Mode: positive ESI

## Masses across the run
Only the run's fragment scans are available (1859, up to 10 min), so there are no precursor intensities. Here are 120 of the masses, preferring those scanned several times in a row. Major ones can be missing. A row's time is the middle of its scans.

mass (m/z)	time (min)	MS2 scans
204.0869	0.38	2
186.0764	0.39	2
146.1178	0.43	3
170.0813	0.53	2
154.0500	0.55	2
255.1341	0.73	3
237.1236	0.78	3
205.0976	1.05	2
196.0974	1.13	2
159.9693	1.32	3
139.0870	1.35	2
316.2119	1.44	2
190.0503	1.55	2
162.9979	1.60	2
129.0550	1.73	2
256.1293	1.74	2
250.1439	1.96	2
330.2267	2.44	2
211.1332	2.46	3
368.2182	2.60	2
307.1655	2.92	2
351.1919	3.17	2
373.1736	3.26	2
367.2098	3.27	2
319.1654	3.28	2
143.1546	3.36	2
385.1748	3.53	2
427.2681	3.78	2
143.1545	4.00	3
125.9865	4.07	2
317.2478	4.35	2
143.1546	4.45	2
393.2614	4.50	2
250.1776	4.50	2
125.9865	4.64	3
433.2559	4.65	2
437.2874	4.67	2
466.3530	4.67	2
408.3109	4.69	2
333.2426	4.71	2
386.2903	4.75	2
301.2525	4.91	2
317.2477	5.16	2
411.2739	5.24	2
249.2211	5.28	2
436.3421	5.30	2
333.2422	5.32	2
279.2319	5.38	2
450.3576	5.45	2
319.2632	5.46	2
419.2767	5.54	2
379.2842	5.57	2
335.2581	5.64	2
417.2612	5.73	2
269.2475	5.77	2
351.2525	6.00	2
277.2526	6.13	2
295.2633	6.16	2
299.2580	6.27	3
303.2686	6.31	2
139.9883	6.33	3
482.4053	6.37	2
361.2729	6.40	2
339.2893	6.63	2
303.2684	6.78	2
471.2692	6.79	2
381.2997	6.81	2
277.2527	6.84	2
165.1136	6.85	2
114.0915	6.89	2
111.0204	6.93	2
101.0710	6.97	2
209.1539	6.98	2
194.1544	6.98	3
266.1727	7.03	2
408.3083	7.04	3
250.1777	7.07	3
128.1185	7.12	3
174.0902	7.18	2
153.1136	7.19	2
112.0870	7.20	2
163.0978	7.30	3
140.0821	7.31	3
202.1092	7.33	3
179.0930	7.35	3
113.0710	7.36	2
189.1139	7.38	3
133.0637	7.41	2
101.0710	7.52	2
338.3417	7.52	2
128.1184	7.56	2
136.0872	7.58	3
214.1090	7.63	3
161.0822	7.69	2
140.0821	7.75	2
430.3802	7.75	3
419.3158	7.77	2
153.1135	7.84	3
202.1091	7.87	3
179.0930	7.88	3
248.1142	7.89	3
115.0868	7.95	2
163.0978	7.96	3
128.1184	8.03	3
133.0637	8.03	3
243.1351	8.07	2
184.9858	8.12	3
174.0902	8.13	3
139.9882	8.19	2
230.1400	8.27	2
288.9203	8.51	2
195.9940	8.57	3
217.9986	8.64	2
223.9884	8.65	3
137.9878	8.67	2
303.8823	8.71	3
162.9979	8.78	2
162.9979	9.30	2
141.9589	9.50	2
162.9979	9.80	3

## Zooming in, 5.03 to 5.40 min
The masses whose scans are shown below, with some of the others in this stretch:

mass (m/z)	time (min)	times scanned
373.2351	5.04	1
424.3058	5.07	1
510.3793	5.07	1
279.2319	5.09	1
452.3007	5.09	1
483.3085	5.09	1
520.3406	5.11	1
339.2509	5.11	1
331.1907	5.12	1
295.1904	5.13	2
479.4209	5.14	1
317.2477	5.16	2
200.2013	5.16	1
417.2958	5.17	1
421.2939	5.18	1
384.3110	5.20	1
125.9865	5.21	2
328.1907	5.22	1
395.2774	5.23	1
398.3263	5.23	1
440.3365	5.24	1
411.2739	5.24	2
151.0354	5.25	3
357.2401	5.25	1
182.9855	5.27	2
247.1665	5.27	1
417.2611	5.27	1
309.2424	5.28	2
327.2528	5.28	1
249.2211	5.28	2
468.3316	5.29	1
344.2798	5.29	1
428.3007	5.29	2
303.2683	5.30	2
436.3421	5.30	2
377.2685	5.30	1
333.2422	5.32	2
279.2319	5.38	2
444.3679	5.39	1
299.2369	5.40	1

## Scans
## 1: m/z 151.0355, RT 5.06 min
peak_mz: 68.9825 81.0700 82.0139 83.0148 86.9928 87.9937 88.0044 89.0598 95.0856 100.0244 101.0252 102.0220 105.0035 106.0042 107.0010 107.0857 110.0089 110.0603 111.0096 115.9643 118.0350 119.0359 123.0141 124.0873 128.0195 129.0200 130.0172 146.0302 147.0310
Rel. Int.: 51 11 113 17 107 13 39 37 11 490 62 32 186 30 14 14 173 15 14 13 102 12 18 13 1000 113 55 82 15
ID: Reads as magnesium adduct ion (MgC5H7N2O2+).

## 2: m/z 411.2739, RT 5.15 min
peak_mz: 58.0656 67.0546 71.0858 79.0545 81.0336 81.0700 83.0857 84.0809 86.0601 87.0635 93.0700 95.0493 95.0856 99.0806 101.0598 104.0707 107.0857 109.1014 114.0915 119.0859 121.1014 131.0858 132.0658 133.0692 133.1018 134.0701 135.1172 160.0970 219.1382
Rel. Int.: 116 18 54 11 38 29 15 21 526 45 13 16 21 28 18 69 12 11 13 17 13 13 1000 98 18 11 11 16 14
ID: Ion formula C23H39O6+; adduct and structure open. Another ion of the same compound would help confirm this. Some main peaks are unassigned, so the spectrum may be mixed.

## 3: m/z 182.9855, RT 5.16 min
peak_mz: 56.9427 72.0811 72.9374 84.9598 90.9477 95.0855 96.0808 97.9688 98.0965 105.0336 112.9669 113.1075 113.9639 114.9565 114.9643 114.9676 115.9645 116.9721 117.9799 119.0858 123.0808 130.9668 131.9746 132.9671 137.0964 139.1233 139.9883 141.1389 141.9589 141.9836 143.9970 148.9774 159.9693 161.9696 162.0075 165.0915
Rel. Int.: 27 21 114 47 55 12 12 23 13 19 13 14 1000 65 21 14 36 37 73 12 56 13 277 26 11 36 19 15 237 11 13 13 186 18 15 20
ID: Likely inorganic or metal-containing ion.

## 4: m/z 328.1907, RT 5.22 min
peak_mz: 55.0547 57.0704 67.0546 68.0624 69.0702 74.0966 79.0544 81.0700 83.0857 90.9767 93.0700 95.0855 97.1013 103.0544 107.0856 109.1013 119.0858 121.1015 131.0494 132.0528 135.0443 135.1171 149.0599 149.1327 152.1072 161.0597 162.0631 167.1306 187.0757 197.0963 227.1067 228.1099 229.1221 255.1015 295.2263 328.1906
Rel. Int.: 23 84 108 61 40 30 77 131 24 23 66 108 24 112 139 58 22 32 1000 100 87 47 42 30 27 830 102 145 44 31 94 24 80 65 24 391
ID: Ion formula C20H26NO3+; adduct and structure open. Likely class: Benzodioxoles.

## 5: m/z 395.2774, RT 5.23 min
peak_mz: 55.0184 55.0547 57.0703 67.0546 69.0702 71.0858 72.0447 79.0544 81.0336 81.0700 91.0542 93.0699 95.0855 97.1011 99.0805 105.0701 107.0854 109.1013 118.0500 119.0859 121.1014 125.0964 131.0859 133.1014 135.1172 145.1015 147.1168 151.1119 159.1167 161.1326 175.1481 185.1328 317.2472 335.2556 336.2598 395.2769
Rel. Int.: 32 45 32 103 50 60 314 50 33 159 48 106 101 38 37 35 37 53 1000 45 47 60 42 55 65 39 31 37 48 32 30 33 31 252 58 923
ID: Ion formula C21H40NaO5+; adduct and structure open. Another ion of the same compound would help confirm this.

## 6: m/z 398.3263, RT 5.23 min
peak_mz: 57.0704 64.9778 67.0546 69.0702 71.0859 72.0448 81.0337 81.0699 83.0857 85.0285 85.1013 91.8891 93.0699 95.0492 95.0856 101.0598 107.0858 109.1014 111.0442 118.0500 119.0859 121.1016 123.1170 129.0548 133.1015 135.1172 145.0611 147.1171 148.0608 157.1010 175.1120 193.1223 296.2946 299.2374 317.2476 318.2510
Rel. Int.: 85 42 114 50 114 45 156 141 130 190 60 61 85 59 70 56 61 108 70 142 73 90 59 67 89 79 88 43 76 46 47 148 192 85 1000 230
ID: Tentative composition C23H44NO4+.

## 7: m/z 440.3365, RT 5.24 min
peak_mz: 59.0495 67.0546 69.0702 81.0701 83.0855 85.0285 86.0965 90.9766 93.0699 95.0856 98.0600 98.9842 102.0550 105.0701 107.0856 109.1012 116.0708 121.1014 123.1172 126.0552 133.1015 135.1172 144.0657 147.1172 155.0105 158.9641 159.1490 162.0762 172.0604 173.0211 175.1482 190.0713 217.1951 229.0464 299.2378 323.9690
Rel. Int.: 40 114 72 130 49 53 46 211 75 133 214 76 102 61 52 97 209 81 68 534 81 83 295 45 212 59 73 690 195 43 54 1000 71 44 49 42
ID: C25H46NO5+; most likely C25H45NO5 as [M+H]+. No structure assigned.

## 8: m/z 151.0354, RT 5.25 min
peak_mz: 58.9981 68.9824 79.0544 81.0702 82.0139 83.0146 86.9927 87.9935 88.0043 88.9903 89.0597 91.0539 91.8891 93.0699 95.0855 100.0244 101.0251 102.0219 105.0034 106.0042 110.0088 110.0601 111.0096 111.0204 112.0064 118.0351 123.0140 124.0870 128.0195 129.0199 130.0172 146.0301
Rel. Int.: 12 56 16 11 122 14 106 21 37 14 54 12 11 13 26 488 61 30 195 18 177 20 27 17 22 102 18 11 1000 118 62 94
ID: Reads as magnesium adduct ion (MgC5H7N2O2+).

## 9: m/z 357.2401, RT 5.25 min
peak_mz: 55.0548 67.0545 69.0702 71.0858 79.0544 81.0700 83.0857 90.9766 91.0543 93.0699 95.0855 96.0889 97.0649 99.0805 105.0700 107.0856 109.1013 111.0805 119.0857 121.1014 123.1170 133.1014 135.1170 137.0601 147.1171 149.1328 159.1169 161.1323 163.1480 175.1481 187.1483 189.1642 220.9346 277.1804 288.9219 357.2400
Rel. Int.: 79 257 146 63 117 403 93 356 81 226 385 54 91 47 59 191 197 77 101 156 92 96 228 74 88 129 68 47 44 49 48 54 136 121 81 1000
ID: Ion formula C21H34NaO3+; adduct and structure open. Another ion of the same compound would help confirm this.

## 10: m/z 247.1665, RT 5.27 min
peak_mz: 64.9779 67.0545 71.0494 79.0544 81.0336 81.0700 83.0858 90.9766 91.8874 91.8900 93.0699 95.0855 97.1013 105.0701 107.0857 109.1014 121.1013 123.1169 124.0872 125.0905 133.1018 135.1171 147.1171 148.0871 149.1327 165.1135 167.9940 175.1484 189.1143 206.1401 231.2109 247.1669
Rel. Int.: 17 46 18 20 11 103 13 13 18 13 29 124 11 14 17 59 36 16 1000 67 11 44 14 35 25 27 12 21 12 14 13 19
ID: Tentative composition C12H19N6+.

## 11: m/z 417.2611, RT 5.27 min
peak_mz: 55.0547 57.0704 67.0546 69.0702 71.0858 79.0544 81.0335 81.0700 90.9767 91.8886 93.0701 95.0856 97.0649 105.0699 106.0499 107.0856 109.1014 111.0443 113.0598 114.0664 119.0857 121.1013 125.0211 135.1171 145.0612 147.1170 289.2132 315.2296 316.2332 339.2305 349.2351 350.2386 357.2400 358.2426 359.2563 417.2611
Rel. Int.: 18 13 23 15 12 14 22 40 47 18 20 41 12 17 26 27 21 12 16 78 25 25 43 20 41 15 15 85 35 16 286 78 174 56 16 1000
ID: C23H38NaO5+; most likely C23H38O5 as [M+Na]+. No structure assigned.

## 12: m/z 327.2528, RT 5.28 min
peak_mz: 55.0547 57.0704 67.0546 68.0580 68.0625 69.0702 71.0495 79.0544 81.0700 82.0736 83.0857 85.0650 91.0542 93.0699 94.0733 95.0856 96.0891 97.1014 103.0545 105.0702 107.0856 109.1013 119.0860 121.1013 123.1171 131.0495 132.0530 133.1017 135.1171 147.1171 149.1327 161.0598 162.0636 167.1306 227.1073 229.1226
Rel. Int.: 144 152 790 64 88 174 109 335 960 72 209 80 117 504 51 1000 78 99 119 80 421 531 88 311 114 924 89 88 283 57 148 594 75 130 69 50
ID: Fragments: 95.0856 C7H11+, 81.0700 C6H9+. C19H35O4+; most likely C19H34O4 as [M+H]+. No structure assigned.

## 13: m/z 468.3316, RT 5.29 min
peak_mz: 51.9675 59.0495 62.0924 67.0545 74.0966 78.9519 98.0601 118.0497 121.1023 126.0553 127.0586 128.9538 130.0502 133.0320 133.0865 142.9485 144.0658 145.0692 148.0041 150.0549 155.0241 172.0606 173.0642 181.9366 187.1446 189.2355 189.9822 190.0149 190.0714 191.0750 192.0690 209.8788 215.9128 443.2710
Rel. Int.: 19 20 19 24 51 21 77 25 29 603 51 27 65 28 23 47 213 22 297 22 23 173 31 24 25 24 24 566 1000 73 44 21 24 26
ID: By mass alone: 172.0606 C7H10NO4+, 144.0658 C6H10NO3+, 130.0502 C5H8NO3+, 126.0553 C6H8NO2+, 98.0601 C5H8NO+.

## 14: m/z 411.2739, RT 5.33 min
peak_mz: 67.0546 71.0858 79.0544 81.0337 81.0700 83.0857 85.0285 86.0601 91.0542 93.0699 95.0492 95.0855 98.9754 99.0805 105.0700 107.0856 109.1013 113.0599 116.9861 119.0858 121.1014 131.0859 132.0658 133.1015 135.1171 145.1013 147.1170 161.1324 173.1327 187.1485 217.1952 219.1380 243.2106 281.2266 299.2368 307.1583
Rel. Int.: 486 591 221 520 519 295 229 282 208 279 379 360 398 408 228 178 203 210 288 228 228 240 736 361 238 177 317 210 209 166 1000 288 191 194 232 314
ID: Peaks explained: 217.1952 C16H25+, 99.0805 C6H11O+, 81.0700 C6H9+, 81.0337 C5H5O+, 71.0858 C5H11+, 67.0546 C5H7+. Tentative composition C23H39O6+.
Candidates for C23H38O6 [M+H]+, with the chance of each: CCC(C)C(=O)OC1CCCC2C=CC(C)C(CCC(O)CC(O)CC(=O)O)C21: 0.10 | other: 0.90

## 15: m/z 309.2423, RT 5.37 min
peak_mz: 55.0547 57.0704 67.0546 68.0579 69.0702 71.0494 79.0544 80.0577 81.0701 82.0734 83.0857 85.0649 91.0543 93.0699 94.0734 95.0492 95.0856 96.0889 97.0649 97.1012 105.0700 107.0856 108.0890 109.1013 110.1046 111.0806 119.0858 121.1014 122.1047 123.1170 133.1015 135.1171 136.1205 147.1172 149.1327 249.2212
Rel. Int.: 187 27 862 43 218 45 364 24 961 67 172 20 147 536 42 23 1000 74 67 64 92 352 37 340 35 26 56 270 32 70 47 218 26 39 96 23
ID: Comes out with scan 12, and together they fit one molecule, C19H34O4, as [M+H]+ there and [M+H-H2O]+ here. The ion is then C19H33O3+.

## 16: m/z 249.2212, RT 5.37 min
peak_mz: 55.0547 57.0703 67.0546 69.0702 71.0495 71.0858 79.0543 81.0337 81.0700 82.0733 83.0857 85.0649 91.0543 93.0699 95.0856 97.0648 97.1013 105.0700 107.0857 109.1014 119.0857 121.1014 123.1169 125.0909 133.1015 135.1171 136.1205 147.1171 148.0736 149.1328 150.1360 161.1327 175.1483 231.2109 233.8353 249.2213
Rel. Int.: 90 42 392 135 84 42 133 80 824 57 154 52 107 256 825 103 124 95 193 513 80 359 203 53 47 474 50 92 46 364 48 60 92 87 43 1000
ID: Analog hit: FA 18:2 | [M+H-H2O]+ | delta -14.0157 | -CH2. That gives C17H29O+. Treat the relationship as a lead only.

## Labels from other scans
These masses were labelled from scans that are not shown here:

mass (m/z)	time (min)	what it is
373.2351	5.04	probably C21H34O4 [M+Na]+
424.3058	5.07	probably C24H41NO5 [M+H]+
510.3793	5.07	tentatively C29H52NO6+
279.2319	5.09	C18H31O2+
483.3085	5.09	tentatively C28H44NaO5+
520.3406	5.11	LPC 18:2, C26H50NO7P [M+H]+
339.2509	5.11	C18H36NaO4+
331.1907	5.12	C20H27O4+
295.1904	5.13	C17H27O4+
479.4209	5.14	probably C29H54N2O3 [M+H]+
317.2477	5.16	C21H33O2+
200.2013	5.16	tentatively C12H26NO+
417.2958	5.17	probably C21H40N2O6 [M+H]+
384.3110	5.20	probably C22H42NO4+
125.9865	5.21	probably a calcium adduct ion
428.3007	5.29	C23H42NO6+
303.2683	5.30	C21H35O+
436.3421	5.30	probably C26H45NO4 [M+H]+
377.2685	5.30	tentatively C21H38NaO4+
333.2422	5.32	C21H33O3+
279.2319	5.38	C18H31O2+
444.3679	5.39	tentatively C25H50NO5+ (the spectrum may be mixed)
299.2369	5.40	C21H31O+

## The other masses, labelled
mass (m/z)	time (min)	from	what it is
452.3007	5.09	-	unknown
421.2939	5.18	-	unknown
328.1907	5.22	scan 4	C20H26NO3+
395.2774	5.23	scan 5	probably C21H40NaO5+
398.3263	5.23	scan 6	tentatively C23H44NO4+
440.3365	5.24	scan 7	probably C25H45NO5 [M+H]+
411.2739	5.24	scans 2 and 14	probably C23H39O6+ (the spectrum may be mixed)
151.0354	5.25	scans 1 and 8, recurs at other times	probably a magnesium adduct ion (perhaps background, or a peak's tail)
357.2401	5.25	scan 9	probably C21H34NaO3+
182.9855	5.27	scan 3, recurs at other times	probably an inorganic or metal-containing ion (perhaps background, or a peak's tail)
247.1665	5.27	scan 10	tentatively C12H19N6+
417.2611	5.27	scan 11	probably C23H38O5 [M+Na]+
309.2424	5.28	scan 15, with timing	probably [M+H-H2O]+ of the molecule that gives 327.2528 (C19H34O4)
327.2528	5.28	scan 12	probably C19H34O4 [M+H]+
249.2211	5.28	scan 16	C17H29O+
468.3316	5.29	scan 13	unknown
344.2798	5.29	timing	probably [M+NH4]+ of the molecule that gives 327.2528 (C19H34O4)

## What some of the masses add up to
- At 5.28 min, 3 masses probably come from one molecule, C19H34O4: 327.2528 [M+H]+, 344.2798 [M+NH4]+ and 309.2424 [M+H-H2O]+.